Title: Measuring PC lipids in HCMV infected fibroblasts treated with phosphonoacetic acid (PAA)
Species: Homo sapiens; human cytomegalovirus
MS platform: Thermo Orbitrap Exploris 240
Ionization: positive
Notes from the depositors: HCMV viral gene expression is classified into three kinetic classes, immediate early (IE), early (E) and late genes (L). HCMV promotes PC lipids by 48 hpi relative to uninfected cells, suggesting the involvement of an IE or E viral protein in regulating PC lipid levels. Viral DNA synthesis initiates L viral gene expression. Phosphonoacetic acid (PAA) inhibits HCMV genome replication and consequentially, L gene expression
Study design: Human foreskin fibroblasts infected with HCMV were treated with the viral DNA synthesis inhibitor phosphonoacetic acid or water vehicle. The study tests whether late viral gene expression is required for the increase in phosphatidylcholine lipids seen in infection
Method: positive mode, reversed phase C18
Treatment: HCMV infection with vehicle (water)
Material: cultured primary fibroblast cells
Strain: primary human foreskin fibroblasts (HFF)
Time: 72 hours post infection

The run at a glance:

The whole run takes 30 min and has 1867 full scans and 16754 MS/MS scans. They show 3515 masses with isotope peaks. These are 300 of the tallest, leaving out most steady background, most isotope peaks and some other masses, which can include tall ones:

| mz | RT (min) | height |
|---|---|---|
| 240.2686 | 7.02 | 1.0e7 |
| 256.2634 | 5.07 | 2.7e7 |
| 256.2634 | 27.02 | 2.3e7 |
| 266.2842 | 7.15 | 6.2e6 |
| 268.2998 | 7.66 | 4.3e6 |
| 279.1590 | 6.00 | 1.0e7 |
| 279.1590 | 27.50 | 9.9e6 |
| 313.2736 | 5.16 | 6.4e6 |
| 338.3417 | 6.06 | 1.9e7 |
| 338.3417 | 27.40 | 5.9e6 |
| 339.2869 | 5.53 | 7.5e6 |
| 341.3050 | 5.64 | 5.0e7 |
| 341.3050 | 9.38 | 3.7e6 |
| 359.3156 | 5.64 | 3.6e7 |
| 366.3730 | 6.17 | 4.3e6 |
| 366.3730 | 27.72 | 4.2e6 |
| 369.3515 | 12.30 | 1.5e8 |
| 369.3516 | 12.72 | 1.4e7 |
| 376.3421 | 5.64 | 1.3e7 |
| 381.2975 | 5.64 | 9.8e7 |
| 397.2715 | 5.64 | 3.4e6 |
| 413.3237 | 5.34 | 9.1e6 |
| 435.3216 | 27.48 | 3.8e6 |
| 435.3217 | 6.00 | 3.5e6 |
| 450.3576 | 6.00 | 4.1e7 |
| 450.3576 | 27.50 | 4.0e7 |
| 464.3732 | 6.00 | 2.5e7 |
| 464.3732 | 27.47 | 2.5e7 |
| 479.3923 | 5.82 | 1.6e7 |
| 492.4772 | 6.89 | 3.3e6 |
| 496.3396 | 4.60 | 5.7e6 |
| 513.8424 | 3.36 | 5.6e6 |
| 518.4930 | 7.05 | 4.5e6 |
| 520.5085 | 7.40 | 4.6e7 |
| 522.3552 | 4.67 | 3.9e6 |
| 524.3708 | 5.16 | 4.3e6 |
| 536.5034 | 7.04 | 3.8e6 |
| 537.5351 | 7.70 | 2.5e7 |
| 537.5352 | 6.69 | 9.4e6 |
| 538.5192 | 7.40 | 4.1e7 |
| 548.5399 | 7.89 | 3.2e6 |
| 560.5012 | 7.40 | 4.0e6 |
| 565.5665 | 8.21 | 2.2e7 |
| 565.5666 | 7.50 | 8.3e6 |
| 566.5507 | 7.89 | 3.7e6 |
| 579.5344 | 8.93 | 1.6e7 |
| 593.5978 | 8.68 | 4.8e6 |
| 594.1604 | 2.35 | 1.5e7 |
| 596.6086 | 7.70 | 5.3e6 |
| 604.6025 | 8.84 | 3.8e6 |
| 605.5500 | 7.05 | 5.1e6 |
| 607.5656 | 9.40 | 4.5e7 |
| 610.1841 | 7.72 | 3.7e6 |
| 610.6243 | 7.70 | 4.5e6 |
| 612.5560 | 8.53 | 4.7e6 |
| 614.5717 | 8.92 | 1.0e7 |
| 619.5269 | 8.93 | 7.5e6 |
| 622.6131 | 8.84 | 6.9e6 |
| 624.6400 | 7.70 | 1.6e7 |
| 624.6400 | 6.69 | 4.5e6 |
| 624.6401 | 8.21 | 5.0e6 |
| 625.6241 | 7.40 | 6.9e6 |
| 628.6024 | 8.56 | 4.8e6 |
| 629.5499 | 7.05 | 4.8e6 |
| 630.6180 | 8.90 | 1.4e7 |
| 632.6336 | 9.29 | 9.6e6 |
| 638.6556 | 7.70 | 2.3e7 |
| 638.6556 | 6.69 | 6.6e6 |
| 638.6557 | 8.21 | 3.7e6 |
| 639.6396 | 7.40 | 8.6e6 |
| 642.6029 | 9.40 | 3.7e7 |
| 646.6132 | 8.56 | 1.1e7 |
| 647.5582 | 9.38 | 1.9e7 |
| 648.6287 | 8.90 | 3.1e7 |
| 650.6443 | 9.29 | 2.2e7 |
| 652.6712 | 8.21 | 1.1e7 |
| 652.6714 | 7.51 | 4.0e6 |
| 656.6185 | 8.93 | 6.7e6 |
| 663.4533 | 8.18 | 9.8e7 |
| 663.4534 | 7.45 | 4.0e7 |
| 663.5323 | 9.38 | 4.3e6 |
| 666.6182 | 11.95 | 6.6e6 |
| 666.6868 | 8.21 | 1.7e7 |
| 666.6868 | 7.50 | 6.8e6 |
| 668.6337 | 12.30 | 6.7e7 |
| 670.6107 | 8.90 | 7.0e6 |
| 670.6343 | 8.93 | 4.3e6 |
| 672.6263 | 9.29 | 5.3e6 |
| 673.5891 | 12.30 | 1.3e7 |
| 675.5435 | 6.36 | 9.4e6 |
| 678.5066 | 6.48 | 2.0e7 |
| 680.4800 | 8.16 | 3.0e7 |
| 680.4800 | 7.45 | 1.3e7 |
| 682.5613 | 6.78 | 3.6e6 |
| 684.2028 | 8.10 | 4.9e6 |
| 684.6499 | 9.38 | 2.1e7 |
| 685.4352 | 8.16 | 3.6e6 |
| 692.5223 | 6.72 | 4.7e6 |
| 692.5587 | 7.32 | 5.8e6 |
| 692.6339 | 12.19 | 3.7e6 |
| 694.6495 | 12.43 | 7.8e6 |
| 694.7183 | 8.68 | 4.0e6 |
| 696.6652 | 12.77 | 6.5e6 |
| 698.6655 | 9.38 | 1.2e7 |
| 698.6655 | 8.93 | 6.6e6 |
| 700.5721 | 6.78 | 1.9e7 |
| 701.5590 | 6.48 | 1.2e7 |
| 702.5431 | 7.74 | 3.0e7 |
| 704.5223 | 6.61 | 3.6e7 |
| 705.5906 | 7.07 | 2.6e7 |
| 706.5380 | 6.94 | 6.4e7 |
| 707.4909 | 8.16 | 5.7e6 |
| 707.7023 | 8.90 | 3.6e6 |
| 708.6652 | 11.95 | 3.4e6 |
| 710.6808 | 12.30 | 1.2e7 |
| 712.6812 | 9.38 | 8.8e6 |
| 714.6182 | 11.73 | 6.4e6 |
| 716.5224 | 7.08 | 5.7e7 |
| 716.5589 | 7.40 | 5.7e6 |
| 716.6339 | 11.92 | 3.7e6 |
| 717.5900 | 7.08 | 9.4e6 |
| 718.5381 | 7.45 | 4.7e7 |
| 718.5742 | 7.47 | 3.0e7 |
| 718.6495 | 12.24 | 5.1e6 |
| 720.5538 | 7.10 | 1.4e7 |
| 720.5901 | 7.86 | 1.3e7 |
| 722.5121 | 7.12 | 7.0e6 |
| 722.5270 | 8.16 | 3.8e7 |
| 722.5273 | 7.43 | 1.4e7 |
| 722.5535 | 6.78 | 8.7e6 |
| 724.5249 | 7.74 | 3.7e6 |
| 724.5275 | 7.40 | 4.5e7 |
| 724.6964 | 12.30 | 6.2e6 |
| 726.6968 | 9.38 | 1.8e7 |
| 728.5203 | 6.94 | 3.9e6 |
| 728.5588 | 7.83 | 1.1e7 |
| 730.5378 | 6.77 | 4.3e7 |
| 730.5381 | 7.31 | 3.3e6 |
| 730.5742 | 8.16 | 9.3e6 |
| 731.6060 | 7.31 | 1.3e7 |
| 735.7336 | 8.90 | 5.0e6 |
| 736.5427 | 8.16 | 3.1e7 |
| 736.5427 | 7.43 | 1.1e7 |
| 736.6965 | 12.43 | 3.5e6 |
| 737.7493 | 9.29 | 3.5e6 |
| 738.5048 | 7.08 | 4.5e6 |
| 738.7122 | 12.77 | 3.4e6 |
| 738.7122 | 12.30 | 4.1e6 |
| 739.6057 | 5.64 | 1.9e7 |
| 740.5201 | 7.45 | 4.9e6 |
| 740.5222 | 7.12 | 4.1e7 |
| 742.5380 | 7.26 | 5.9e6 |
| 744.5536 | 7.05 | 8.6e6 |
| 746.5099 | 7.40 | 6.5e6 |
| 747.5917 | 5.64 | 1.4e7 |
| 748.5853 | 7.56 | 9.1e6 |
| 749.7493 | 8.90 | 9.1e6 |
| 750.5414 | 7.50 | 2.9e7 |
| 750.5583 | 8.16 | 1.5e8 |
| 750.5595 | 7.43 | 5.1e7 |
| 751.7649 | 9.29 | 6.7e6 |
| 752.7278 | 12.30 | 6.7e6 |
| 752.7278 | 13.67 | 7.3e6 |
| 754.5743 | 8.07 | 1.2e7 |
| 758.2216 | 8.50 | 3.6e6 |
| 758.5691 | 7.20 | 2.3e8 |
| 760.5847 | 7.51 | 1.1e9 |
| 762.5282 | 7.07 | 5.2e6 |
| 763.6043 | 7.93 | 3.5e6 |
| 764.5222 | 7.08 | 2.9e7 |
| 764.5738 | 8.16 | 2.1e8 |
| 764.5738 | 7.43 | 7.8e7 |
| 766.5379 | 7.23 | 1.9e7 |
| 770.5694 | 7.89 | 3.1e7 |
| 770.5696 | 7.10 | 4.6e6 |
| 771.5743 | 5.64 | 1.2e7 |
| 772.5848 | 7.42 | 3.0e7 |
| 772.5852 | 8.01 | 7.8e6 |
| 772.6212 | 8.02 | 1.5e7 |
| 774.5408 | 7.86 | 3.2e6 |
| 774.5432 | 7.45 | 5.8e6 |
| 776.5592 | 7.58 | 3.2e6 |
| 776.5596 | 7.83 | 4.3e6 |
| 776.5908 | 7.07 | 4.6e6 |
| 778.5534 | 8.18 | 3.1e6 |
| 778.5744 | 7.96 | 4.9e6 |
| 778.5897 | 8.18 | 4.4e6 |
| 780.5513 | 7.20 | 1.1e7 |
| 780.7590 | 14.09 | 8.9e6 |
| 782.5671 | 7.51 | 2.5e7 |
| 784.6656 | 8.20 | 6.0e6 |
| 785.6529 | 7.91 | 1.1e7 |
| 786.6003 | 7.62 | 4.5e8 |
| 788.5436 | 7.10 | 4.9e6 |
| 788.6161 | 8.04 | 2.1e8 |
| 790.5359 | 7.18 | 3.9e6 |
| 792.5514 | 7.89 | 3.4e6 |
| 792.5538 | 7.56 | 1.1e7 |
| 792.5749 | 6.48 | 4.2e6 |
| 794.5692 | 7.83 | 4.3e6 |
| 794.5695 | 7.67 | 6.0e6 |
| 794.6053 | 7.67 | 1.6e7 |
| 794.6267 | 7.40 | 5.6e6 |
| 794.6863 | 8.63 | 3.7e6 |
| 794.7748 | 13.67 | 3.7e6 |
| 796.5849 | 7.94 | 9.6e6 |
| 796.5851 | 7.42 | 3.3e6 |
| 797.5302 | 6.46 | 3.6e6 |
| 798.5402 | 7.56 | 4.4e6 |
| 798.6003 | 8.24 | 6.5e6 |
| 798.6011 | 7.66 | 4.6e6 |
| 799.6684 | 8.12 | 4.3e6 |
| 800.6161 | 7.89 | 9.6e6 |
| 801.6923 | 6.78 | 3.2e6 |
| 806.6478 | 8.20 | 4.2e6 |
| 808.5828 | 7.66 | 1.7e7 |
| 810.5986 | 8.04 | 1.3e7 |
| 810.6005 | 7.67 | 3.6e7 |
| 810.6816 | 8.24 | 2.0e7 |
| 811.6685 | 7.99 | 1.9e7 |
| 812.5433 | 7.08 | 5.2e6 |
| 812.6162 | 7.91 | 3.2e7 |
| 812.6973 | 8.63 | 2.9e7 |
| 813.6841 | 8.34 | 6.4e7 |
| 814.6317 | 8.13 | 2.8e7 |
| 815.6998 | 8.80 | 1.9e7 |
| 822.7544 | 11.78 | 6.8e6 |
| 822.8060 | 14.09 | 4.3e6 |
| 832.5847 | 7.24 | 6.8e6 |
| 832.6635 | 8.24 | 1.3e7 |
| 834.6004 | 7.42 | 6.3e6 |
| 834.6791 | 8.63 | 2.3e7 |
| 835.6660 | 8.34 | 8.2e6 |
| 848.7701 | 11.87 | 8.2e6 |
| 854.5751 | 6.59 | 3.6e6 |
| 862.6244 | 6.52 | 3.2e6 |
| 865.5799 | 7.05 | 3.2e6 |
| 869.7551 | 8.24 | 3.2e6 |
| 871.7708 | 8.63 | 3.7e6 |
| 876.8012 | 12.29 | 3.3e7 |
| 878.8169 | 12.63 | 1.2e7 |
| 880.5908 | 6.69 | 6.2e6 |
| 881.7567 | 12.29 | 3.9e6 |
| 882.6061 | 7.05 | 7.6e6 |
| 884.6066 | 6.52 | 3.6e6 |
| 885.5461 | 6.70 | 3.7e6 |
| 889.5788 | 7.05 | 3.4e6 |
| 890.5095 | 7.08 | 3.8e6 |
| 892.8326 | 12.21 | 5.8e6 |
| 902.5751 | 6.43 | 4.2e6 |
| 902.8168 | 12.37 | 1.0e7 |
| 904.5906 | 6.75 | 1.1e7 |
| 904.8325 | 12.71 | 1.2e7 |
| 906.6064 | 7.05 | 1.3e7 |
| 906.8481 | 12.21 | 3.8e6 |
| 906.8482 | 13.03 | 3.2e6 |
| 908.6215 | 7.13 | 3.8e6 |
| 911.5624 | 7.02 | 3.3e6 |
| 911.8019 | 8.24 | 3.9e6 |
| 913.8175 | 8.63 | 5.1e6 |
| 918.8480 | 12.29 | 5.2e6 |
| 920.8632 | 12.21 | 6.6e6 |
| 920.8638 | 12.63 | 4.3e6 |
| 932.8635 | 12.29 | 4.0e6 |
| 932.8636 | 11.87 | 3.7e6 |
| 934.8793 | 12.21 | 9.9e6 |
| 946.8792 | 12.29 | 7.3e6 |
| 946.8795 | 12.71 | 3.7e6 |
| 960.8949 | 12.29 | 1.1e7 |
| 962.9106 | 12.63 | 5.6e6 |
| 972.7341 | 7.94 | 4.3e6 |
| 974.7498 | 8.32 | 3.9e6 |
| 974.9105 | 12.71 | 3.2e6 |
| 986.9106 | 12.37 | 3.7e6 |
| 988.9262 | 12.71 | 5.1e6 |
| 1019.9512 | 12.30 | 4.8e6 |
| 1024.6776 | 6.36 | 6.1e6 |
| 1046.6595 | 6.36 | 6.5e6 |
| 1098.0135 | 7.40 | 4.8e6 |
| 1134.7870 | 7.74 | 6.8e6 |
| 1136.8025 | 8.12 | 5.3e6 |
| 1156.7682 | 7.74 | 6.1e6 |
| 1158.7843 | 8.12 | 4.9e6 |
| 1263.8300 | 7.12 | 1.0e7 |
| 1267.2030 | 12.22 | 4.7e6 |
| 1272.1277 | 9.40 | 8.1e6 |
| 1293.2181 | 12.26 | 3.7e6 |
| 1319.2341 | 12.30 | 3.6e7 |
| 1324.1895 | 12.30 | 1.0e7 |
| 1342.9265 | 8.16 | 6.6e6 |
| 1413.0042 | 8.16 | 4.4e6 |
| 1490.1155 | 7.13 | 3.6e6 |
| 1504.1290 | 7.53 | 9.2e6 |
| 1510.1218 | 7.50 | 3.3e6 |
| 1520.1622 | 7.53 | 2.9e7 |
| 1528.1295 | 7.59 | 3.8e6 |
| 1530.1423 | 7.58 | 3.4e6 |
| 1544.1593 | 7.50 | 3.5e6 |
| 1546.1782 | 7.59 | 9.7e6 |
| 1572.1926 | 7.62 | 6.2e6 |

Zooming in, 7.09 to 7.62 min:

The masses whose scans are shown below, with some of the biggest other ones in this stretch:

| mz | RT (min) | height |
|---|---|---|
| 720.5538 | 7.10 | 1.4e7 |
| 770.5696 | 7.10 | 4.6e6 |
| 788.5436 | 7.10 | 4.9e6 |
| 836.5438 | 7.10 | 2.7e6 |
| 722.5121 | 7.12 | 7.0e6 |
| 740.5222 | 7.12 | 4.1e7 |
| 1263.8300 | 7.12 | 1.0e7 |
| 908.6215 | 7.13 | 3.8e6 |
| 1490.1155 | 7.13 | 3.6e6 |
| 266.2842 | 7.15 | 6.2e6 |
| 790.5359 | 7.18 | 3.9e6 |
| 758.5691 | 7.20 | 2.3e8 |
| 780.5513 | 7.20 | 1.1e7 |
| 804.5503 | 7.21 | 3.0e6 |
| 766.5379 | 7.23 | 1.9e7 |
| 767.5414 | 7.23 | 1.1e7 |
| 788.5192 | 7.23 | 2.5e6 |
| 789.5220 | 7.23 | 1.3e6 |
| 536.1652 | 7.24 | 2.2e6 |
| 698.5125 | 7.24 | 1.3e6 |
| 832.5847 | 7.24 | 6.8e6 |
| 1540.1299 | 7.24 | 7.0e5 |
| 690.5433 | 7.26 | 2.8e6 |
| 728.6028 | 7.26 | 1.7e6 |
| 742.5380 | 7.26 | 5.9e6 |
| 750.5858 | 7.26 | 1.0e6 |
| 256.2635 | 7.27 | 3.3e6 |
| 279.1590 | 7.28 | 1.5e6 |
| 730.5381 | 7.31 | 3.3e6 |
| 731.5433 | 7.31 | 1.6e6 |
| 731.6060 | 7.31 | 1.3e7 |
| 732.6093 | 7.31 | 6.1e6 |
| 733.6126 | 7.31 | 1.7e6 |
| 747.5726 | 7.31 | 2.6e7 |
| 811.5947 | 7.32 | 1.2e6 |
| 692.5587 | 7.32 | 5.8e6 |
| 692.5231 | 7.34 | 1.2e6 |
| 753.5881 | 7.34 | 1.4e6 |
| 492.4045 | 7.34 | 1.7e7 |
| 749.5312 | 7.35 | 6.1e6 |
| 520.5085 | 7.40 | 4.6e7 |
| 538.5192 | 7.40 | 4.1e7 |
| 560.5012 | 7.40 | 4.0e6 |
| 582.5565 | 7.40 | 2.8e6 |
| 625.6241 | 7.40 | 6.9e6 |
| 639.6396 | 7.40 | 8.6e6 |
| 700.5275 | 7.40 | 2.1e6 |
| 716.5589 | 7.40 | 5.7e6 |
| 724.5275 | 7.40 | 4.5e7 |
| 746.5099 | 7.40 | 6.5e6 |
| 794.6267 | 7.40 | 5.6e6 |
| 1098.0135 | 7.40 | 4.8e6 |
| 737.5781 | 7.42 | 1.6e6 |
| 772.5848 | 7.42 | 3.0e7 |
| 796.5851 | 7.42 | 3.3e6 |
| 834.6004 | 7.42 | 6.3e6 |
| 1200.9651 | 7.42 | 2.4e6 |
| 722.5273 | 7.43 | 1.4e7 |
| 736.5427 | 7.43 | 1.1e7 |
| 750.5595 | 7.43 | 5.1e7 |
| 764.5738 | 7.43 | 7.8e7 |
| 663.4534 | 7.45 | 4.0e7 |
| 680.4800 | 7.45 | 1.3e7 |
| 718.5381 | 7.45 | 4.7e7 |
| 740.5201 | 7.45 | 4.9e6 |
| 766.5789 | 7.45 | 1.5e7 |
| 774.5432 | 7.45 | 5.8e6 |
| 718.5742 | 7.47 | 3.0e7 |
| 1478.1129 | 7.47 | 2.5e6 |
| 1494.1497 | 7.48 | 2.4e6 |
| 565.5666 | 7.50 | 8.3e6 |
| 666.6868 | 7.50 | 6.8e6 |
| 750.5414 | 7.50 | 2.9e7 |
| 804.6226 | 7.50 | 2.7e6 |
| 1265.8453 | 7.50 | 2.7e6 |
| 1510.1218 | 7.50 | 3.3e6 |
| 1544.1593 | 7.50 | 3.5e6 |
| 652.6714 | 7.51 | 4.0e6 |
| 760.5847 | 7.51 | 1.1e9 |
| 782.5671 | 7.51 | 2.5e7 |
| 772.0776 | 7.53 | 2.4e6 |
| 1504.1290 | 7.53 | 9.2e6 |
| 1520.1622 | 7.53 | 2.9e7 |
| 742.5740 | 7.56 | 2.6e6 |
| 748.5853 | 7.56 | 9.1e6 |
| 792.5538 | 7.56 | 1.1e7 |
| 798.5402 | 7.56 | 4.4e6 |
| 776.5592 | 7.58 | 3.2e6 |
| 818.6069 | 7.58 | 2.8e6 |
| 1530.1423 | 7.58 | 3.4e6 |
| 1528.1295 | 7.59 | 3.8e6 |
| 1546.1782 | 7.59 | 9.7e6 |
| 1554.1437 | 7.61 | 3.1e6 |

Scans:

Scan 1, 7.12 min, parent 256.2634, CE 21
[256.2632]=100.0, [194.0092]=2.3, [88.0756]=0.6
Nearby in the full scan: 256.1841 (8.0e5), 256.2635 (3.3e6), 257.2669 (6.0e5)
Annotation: The ion is C16H34NO+. May be an in-source fragment.

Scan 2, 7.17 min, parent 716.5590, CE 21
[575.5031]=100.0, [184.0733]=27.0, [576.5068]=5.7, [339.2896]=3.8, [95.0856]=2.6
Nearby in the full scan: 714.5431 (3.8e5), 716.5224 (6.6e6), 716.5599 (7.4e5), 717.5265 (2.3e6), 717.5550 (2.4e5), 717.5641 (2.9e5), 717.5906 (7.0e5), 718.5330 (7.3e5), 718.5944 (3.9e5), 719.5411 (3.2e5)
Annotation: Likely formula C40H78NO7P ([M+H]+, ion C40H79NO7P+). Likely class: Glycerophospholipids. A better scan would help confirm this. The spectrum may be mixed.
Assigned peaks: 184.0733 = C5H15NO4P+; 575.5031 = C37H67O4+

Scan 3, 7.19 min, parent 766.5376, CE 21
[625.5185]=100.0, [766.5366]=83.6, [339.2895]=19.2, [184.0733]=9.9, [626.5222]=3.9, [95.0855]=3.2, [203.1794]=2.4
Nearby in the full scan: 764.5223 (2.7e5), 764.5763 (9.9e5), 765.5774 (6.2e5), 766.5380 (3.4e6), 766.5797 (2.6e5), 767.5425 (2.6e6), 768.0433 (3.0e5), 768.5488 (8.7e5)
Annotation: The ion is C43H77NO8P+. Likely class: Glycerophospholipids.
Assigned peaks: 184.0733 = C5H15NO4P+; 339.2895 = C21H39O3+; 625.5185 = C41H69O4+ (C2H8NO4P lost); 766.5366 = C43H77NO8P+ precursor

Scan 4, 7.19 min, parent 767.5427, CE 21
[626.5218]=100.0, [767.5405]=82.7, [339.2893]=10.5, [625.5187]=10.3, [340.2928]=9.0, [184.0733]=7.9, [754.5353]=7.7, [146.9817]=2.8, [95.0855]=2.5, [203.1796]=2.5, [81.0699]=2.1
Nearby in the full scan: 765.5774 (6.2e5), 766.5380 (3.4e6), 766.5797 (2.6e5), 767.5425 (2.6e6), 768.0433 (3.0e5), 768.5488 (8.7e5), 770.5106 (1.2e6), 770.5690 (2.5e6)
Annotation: Best ion formula, uncertain: C43H77NO8P+. The selected precursor is its M+1 isotope peak.

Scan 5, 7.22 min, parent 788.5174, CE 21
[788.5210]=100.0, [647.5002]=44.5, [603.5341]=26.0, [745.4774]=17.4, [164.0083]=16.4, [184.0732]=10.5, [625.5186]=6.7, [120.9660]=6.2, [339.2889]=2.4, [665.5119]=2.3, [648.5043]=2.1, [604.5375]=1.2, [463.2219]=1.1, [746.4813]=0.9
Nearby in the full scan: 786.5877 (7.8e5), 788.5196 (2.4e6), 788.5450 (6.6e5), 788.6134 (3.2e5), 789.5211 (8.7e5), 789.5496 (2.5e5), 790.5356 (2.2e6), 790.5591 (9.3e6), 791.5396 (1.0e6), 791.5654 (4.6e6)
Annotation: Best ion formula, uncertain: C43H76NNaO8P+. Likely class: Glycerophospholipids.
Assigned peaks: 164.0083 = C2H8NNaO4P+; 339.2889 = C21H39O3+; 603.5341 = C39H71O4+ (C4H5NNaO4P lost); 625.5186 = C41H69O4+ (C2H7NNaO4P lost); 647.5002 = C41H68NaO4+ (C2H8NO4P lost); 745.4774 = C41H71NaO8P+ (C2H5N lost); 788.5210 = C43H76NNaO8P+ precursor

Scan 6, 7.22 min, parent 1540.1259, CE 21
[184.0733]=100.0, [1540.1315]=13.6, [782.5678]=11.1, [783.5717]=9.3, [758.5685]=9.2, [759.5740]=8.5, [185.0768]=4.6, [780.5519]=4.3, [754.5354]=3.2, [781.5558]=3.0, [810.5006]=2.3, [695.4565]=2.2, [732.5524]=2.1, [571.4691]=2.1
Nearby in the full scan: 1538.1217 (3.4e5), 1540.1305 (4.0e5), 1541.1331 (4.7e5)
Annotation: Best ion formula, uncertain: C86H161N2O16P2+.
Assigned peaks: 184.0733 = C5H15NO4P+; 1540.1315 = C86H161N2O16P2+ precursor

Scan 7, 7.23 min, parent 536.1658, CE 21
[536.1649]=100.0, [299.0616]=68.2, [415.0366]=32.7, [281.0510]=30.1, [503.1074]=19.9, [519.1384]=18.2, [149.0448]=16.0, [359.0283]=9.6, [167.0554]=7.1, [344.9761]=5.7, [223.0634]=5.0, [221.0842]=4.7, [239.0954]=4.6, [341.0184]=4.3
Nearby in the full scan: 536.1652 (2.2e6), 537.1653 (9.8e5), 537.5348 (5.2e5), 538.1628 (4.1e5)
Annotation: Neutral losses: NH3 to 519.1384. Formula: undetermined. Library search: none.

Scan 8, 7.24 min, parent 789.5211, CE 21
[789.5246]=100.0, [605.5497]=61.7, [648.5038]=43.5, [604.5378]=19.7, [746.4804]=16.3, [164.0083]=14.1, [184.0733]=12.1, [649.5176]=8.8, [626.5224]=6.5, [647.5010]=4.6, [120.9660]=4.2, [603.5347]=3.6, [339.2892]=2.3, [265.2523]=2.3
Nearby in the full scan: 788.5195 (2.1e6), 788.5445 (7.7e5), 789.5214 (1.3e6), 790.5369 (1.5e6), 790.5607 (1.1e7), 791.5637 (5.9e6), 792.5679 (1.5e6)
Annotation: Best ion formula, uncertain: C43H76NNaO8P+. Likely class: Glycerophospholipids. The selected precursor is its M+1 isotope peak.

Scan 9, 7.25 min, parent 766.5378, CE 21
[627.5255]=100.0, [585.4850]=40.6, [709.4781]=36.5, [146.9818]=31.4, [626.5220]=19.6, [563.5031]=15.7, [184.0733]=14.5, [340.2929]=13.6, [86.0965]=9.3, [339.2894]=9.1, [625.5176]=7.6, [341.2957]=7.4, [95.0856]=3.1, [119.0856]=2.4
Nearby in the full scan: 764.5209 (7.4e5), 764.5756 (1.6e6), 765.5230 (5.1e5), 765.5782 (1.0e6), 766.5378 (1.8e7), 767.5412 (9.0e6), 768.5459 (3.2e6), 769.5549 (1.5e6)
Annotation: Best ion formula, uncertain: C43H77NO8P+. Likely class: Glycerophospholipids.
Assigned peaks: 86.0965 = C5H12N+; 184.0733 = C5H15NO4P+; 339.2894 = C21H39O3+; 563.5031 = C36H67O4+; 709.4781 = C40H70O8P+ (C3H7N lost)

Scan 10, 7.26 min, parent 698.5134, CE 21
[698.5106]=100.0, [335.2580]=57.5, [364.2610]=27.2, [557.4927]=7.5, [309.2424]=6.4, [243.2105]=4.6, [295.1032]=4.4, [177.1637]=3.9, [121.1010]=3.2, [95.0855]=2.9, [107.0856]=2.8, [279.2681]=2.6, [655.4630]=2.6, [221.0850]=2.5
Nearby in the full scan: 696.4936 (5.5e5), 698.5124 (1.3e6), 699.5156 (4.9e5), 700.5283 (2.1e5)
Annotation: Likely formula C39H72NO7P ([M+H]+, ion C39H73NO7P+). Likely class: Glycerophospholipids.
Assigned peaks: 95.0855 = C7H11+; 107.0856 = C8H11+; 121.1010 = C9H13+; 177.1637 = C13H21+; 243.2105 = C18H27+; 279.2681 = C19H35O+; 309.2424 = C19H33O3+; 335.2580 = C21H35O3+; 364.2610 = C18H39NO4P+; 557.4927 = C37H65O3+ (C2H8NO4P lost); 698.5106 = C39H73NO7P+ precursor

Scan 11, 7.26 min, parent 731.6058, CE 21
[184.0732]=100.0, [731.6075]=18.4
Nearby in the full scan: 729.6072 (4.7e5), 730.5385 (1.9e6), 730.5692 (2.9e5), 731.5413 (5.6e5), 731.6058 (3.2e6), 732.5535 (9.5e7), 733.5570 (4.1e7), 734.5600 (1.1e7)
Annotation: The ion is C41H84N2O6P+. Likely class: Sphingolipids.
Assigned peaks: 184.0732 = C5H15NO4P+; 731.6075 = C41H84N2O6P+ precursor

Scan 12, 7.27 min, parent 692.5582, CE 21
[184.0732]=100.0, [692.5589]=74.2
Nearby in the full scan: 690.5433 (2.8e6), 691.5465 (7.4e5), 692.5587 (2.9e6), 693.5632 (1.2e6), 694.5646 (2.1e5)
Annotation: Likely the lipid PC O-30:0 (C38H78NO7P, [M+H]+).
Assigned peaks: 184.0732 = C5H15NO4P+; 692.5589 = C38H79NO7P+ precursor

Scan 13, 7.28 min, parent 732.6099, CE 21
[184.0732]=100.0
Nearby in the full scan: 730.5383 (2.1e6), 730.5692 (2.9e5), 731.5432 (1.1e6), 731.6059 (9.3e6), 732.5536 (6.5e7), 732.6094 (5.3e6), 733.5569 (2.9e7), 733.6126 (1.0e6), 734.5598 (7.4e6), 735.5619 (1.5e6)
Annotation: The ion is C41H84N2O6P+. Likely class: Sphingolipids. The selected precursor is its M+1 isotope peak. The spectrum may be mixed.

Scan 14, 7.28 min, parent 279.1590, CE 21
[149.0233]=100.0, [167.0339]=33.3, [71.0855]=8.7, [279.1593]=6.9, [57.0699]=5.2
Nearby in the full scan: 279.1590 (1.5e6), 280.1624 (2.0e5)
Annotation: Tentatively MEHP, CCCCC(CC)COC(=O)c1ccccc1C(=O)O (C16H22O4, [M+H]+). Likely class: Benzene and substituted derivatives.
Assigned peaks: 57.0699 = C4H9+; 71.0855 = C5H11+; 149.0233 = C8H5O3+ (C8H18O lost); 167.0339 = C8H7O4+ (C8H16 lost); 279.1593 = C16H23O4+ precursor
Ranked candidates for C16H22O4 [M+H]+: 0.67 MEHP, CCCCC(CC)COC(=O)c1ccccc1C(=O)O; 0.04 Octyl hydrogen phthalate, CCCCCCCCOC(=O)c1ccccc1C(=O)O; 0.29 something else

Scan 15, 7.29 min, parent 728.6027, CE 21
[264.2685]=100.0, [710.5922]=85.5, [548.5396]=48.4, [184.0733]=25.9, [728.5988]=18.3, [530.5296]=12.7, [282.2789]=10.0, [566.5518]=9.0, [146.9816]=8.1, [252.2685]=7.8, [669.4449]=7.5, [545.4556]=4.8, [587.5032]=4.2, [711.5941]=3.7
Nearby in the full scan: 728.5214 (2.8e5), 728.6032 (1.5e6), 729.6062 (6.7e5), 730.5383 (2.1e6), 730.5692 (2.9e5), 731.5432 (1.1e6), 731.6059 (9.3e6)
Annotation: Fragments are those of a hexosylceramide. Mass fits HexCer 18:1;O2/18:0, C42H81NO8, as [M+H]+.
Assigned peaks: 252.2685 = C17H34N+; 264.2685 = C18H34N+; 282.2789 = C18H36NO+; 530.5296 = C36H68NO+ (C6H14O7 lost); 548.5396 = C36H70NO2+ (C6H12O6 lost); 566.5518 = C36H72NO3+ (C6H10O5 lost); 710.5922 = C42H80NO7+ (H2O lost); 728.5988 = C42H82NO8+ precursor

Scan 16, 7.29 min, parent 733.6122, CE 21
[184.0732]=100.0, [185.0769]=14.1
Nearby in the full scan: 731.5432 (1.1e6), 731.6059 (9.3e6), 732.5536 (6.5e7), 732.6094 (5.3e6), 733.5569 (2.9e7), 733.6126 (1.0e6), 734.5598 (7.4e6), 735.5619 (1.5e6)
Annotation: Best ion formula, uncertain: C41H84N2O6P+. The selected precursor is its M+2 isotope peak. The spectrum may be mixed.

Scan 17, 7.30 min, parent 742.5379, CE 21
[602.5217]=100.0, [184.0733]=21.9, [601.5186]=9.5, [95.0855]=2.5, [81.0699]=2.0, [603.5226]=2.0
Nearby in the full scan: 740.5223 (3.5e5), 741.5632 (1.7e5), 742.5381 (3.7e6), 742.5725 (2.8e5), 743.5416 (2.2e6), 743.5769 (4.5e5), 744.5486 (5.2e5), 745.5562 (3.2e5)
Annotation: The ion is C41H77NO8P+.

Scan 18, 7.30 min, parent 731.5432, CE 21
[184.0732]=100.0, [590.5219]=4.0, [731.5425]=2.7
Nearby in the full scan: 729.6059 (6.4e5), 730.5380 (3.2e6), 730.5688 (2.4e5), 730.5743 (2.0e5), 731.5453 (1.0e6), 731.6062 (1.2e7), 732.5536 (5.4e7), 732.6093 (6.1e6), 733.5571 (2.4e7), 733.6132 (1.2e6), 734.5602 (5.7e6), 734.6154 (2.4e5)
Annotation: Best ion formula, uncertain: C40H77NO8P+. The spectrum may be mixed.

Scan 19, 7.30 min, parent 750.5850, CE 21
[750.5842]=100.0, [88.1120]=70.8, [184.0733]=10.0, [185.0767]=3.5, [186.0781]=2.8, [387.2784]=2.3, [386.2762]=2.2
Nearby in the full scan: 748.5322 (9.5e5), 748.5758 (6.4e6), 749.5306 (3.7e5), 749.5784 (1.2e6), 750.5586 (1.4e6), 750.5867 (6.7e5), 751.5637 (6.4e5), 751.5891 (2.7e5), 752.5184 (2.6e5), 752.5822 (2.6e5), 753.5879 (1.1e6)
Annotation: Comes out with scan 15, and together they fit one molecule, C42H81NO8, as [M+H]+ there and [M+Na]+ here. Likely the lipid HexCer 36:1;O2 (C42H81NO8, [M+Na]+). This ion alone may not settle the call. The spectrum may be mixed.
Assigned peaks: 88.1120 = C5H14N+; 750.5842 = C42H81NNaO8+ precursor

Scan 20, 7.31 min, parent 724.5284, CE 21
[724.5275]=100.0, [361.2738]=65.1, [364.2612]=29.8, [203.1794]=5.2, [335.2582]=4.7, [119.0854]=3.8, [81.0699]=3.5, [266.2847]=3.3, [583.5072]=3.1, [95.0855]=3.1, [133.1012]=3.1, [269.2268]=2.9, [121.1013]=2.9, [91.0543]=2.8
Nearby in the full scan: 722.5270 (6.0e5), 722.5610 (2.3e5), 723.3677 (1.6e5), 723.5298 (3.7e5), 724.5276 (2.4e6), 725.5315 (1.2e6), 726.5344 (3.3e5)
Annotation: The ion is C41H75NO7P+. Likely class: Glycerophospholipids.
Assigned peaks: 81.0699 = C6H9+; 91.0543 = C7H7+; 95.0855 = C7H11+; 119.0854 = C9H11+; 121.1013 = C9H13+; 133.1012 = C10H13+; 203.1794 = C15H23+; 266.2847 = C18H36N+; 269.2268 = C20H29+; 335.2582 = C21H35O3+; 361.2738 = C23H37O3+; 364.2612 = C18H39NO4P+; 583.5072 = C39H67O3+ (C2H8NO4P lost); 724.5275 = C41H75NO7P+ precursor

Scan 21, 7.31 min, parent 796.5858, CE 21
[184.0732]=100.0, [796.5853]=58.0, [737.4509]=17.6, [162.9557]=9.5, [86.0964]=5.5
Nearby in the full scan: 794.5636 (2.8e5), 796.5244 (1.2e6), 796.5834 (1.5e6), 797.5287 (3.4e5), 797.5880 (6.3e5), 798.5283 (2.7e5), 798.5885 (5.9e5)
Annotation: Best ion formula, uncertain: C45H83NO8P+. Likely class: Glycerophospholipids.
Assigned peaks: 86.0964 = C5H12N+; 184.0732 = C5H15NO4P+; 796.5853 = C45H83NO8P+ precursor

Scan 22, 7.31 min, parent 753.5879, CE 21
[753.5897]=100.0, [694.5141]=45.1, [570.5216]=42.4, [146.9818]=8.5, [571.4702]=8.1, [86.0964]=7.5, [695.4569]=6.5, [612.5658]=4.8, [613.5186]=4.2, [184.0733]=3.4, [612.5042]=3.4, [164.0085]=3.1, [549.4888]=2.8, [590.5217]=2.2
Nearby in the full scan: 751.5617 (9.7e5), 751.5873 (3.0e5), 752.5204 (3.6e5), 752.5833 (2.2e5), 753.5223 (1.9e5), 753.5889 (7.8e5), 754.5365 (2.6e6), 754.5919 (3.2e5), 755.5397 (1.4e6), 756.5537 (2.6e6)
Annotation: The ion is C41H83N2NaO6P+. Likely class: Sphingolipids.
Assigned peaks: 86.0964 = C5H12N+; 146.9818 = C2H5NaO4P+; 164.0085 = C2H8NNaO4P+; 570.5216 = C36H69NNaO2+ (C5H14NO4P lost); 694.5141 = C38H74NNaO6P+ (C3H9N lost); 753.5897 = C41H83N2NaO6P+ precursor

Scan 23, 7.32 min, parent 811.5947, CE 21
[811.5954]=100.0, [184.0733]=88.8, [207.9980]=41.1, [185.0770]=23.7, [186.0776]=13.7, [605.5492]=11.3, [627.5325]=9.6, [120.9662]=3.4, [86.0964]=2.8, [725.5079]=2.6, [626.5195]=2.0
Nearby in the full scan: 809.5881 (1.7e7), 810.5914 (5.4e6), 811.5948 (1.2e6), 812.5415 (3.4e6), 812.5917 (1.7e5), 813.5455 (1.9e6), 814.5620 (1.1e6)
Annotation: Best ion formula, uncertain: C45H84N2O8P+.
Assigned peaks: 184.0733 = C5H15NO4P+; 605.5492 = C39H73O4+; 811.5954 = C45H84N2O8P+ precursor

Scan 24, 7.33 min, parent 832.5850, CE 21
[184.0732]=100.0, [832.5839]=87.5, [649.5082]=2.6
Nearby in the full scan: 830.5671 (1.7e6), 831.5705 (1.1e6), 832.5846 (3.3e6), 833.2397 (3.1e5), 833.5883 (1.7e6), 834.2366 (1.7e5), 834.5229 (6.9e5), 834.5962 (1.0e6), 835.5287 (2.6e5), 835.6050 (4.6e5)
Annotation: Fragments are those of a phosphatidylcholine. Mass fits PC 40:7, C48H82NO8P, as [M+H]+.
Assigned peaks: 184.0732 = C5H15NO4P+; 832.5839 = C48H83NO8P+ precursor

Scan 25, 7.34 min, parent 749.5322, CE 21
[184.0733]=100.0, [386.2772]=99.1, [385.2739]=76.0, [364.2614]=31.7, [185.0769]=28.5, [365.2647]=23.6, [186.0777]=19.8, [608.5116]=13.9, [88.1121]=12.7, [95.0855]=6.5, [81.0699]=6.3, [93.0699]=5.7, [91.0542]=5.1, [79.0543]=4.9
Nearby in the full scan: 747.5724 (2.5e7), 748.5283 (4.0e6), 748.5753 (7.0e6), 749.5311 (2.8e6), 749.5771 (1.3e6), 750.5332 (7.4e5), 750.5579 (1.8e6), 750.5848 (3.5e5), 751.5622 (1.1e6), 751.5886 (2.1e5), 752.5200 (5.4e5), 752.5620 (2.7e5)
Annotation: Best ion formula, uncertain: C43H75NO7P+. Likely class: Glycerophospholipids. The selected precursor is its M+1 isotope peak.

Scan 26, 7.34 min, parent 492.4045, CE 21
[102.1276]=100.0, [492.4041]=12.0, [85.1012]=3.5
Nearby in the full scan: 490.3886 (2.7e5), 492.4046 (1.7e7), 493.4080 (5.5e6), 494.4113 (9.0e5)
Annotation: Best ion formula, uncertain: C30H54NO4+. A better scan would help confirm this.

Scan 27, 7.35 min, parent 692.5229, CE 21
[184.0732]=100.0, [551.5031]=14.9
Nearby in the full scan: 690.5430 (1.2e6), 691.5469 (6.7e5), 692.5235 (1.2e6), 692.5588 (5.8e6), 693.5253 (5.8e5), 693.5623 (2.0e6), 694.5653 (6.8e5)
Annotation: The ion is C37H75NO8P+. Likely class: Glycerophospholipids.
Assigned peaks: 184.0732 = C5H15NO4P+; 551.5031 = C35H67O4+ (C2H8NO4P lost)

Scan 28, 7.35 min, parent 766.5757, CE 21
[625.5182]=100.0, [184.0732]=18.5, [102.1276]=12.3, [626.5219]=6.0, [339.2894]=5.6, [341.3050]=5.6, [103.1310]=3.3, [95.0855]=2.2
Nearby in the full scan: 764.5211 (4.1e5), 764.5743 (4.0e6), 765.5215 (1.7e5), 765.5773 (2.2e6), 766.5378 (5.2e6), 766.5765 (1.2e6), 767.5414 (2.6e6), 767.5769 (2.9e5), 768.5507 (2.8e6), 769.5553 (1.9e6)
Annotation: The ion is C44H81NO7P+. Likely class: Glycerophospholipids. A better scan would help confirm this. The spectrum may be mixed.
Assigned peaks: 102.1276 = C6H16N+; 184.0732 = C5H15NO4P+; 339.2894 = C21H39O3+; 341.3050 = C21H41O3+

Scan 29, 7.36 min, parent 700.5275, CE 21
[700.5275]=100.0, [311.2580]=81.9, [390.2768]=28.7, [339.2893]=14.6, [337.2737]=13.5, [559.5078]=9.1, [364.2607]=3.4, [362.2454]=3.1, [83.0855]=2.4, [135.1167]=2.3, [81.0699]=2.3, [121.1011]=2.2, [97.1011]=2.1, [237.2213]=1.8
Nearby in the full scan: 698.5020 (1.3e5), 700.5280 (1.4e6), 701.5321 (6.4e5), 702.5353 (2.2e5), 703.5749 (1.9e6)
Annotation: Likely formula C39H74NO7P ([M+H]+, ion C39H75NO7P+). Likely class: Glycerophospholipids.
Assigned peaks: 311.2580 = C19H35O3+; 337.2737 = C21H37O3+; 339.2893 = C21H39O3+; 364.2607 = C18H39NO4P+; 390.2768 = C20H41NO4P+; 559.5078 = C37H67O3+ (C2H8NO4P lost); 700.5275 = C39H75NO7P+ precursor

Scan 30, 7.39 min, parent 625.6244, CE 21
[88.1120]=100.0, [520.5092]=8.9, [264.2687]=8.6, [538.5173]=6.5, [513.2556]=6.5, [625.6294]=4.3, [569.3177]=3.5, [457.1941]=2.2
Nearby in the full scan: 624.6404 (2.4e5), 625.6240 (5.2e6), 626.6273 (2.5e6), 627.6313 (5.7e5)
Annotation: Formula candidates: C39H81N2O3+, score 0.82. The first would be C39H80N2O3 as [M+H]+. Assuming C39H81N2O3+: assigned ions: 264.2687 C18H34N+, 88.1120 C5H14N+. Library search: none.

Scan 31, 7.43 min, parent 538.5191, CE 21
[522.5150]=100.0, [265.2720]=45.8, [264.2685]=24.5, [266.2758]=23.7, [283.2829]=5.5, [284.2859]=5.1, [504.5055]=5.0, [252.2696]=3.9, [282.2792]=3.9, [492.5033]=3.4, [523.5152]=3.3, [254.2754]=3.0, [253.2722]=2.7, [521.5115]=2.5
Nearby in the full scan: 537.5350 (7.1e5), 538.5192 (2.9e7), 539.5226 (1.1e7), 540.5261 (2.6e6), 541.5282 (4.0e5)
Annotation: The ion is C34H68NO3+. Some main peaks are unassigned, so the spectrum may be mixed.

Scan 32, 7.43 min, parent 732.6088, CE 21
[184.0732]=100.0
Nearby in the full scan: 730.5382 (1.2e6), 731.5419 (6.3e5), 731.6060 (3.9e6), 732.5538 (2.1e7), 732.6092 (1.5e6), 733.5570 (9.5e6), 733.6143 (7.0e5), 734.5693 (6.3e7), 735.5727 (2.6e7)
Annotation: The ion is C41H84N2O6P+. Likely class: Sphingolipids. The selected precursor is its M+1 isotope peak. The spectrum may be mixed.

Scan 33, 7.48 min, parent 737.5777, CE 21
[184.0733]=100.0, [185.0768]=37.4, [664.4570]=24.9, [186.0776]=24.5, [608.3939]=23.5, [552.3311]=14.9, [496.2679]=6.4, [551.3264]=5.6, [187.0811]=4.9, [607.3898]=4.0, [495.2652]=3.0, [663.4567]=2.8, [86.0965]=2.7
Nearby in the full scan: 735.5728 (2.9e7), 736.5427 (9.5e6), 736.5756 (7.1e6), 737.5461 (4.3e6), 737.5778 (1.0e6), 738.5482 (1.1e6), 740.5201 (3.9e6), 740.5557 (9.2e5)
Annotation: Best ion formula, uncertain: C39H82N2O8P+. This ion alone may not settle the call. The spectrum may be mixed.

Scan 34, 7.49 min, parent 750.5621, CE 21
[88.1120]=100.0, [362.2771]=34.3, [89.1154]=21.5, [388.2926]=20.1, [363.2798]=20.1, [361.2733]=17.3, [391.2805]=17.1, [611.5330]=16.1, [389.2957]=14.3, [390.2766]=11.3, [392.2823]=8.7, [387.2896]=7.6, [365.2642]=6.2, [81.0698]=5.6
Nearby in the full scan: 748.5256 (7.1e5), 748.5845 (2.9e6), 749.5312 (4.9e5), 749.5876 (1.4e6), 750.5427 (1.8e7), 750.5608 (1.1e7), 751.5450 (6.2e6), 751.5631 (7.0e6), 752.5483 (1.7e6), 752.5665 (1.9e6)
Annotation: Formula: undetermined. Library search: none. The spectrum may be mixed.

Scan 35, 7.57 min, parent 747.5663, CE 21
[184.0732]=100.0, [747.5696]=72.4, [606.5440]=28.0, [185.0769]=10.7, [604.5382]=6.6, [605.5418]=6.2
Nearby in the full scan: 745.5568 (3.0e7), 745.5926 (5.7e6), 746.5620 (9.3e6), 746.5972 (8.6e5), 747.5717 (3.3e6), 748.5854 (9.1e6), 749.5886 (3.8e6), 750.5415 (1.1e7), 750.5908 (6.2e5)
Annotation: Formula candidates: C40H80N2O8P+, score 0.09. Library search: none.

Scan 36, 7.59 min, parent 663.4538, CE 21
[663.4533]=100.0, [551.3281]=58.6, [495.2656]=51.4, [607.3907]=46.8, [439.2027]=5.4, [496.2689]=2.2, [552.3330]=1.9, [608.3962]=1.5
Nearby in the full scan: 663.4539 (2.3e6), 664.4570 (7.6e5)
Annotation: Likely Tris(2,4-di-tert-butylphenyl)phosphate, CC(C)(C)c1ccc(OP(=O)(Oc2ccc(C(C)(C)C)cc2C(C)(C)C)Oc2ccc(C(C)(C)C)cc2C(C)(C)C)c(C(C)(C)C)c1 (C42H63O4P, [M+H]+). Likely class: Organic phosphoric acids and derivatives.
Assigned peaks: 439.2027 = C26H32O4P+; 495.2656 = C30H40O4P+ (C12H24 lost); 551.3281 = C34H48O4P+ (C8H16 lost); 607.3907 = C38H56O4P+ (C4H8 lost); 663.4533 = C42H64O4P+ precursor
Ranked candidates for C42H63O4P [M+H]+: 0.81 Tris(2,4-di-tert-butylphenyl)phosphate, CC(C)(C)c1ccc(OP(=O)(Oc2ccc(C(C)(C)C)cc2C(C)(C)C)Oc2ccc(C(C)(C)C)cc2C(C)(C)C)c(C(C)(C)C)c1; 0.19 something else

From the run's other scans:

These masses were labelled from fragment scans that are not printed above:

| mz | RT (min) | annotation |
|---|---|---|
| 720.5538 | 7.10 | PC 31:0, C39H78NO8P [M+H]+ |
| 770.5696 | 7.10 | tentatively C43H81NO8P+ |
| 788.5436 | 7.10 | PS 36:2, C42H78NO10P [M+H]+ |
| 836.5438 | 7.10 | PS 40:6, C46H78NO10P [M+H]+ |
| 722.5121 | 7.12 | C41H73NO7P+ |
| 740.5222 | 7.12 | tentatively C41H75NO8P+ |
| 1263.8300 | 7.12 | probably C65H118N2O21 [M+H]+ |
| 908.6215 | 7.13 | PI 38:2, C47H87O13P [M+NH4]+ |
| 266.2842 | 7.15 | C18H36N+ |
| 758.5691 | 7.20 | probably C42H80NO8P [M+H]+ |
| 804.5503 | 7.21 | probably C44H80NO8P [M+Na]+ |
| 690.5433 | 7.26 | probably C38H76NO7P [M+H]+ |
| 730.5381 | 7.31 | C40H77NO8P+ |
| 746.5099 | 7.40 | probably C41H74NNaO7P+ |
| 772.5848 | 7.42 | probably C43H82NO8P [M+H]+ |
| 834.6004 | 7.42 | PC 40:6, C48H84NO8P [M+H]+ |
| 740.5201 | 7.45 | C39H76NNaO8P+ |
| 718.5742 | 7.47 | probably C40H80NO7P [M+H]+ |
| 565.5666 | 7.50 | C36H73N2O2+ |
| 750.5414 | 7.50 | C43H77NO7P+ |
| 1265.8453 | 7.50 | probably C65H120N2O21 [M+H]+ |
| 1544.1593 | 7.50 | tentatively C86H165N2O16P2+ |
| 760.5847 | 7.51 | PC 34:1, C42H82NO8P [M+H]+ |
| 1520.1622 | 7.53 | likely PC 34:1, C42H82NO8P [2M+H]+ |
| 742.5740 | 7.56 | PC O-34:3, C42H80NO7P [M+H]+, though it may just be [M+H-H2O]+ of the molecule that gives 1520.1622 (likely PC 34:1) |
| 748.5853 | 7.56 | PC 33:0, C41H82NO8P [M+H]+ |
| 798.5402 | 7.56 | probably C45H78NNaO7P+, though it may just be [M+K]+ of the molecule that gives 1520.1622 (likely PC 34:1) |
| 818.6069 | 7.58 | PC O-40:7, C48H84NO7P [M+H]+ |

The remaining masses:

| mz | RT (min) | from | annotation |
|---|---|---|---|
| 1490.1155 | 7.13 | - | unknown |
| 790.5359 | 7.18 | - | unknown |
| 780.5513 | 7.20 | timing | probably [M+Na]+ of the molecule that gives 758.5691 (C42H80NO8P) |
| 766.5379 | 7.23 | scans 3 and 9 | C43H77NO8P+ |
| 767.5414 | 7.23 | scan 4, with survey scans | probably an isotope peak of 766.5379 |
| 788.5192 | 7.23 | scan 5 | tentatively C43H76NNaO8P+ |
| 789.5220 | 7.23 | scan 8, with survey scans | probably an isotope peak of 788.5192 |
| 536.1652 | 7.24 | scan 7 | unknown |
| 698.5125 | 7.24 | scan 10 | probably C39H72NO7P [M+H]+ |
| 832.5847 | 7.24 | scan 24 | PC 40:7, C48H82NO8P [M+H]+ |
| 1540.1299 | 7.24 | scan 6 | tentatively C86H161N2O16P2+ |
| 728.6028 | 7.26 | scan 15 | HexCer 18:1;O2/18:0, C42H81NO8 [M+H]+ |
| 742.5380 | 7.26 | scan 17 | probably C41H77NO8P+ |
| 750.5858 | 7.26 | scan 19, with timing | probably [M+Na]+ of the molecule that gives 728.6028 (HexCer 18:1;O2/18:0) |
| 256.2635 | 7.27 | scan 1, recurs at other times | probably C16H34NO+ (perhaps background, or a peak's tail) |
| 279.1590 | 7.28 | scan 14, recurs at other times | tentatively MEHP, C16H22O4 [M+H]+, usually a lab contaminant (perhaps background, or a peak's tail) |
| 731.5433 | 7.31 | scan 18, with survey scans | probably an isotope peak of 730.5381 |
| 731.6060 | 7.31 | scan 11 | C41H84N2O6P+ |
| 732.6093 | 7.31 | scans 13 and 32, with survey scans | probably an isotope peak of 731.6060 |
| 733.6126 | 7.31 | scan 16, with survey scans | probably an isotope peak of 731.6060 |
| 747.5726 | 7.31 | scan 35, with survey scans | probably an isotope peak of 746.5693 |
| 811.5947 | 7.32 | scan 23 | tentatively C45H84N2O8P+ |
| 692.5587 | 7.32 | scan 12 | likely PC O-30:0, C38H78NO7P [M+H]+ |
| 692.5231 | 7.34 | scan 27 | C37H75NO8P+ |
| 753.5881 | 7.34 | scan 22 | C41H83N2NaO6P+ |
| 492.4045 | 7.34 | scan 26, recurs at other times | tentatively C30H54NO4+ (perhaps background, or a peak's tail) |
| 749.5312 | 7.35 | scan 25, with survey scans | probably an isotope peak of 748.5280 |
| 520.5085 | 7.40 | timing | probably [M+H-H2O]+ of the molecule that gives 538.5192 (C34H67NO3) |
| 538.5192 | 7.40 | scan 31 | probably C34H68NO3+ (the spectrum may be mixed), which with 560.5012, 520.5085 and 1098.0135 fits [M+H]+ of C34H67NO3 |
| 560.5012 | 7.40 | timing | probably [M+Na]+ of the molecule that gives 538.5192 (C34H67NO3) |
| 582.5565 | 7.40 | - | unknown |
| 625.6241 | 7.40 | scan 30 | unknown |
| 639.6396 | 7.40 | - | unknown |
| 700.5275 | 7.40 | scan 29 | probably C39H74NO7P [M+H]+ |
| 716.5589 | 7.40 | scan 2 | probably C40H78NO7P [M+H]+ (the spectrum may be mixed) |
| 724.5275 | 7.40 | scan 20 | C41H75NO7P+ |
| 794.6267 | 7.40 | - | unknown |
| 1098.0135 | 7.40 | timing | probably [2M+Na]+ of the molecule that gives 538.5192 (C34H67NO3) |
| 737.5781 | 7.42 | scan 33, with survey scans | probably an isotope peak of 734.5693, and not the ion that its scan alone suggests |
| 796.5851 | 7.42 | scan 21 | tentatively C45H83NO8P+ |
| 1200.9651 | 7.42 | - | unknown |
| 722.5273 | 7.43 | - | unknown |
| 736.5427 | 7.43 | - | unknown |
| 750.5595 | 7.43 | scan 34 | unknown |
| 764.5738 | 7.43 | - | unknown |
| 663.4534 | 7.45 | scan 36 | likely Tris(2,4-di-tert-butylphenyl)phosphate, C42H63O4P [M+H]+, usually a lab contaminant |
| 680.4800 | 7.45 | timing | probably [M+NH4]+ of the molecule that gives 663.4534 (likely Tris(2,4-di-tert-butylphenyl)phosphate), usually a lab contaminant |
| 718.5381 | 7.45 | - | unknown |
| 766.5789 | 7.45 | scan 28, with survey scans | probably an isotope peak of 764.5738, and not the ion that its scan alone suggests |
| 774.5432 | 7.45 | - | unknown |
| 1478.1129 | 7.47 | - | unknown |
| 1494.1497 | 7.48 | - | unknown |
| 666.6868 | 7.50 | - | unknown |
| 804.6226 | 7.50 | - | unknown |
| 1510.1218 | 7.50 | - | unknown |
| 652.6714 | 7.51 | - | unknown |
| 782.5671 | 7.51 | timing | probably [M+Na]+ of the molecule that gives 760.5847 (PC 34:1) |
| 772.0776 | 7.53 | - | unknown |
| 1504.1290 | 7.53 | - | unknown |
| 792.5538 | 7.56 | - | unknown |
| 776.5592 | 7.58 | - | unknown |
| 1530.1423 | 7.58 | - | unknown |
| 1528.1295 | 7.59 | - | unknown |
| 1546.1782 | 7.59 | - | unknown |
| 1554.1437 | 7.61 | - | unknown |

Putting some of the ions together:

- At 7.20 min, 2 masses probably come from one molecule, C42H80NO8P: 758.5691 [M+H]+ and 780.5513 [M+Na]+.
- At 7.26 min, 2 masses probably come from one molecule, HexCer 18:1;O2/18:0 (C42H81NO8): 728.6028 [M+H]+ and 750.5858 [M+Na]+.
- At 7.40 min, 4 masses probably come from one molecule, C34H67NO3: 538.5192 [M+H]+, 560.5012 [M+Na]+, 520.5085 [M+H-H2O]+ and 1098.0135 [2M+Na]+.
- At 7.45 min, 2 masses probably come from one molecule, likely Tris(2,4-di-tert-butylphenyl)phosphate (C42H63O4P), usually a lab contaminant: 663.4534 [M+H]+ and 680.4800 [M+NH4]+.
- At 7.51 min, 2 masses probably come from one molecule, PC 34:1 (C42H82NO8P): 760.5847 [M+H]+ and 782.5671 [M+Na]+.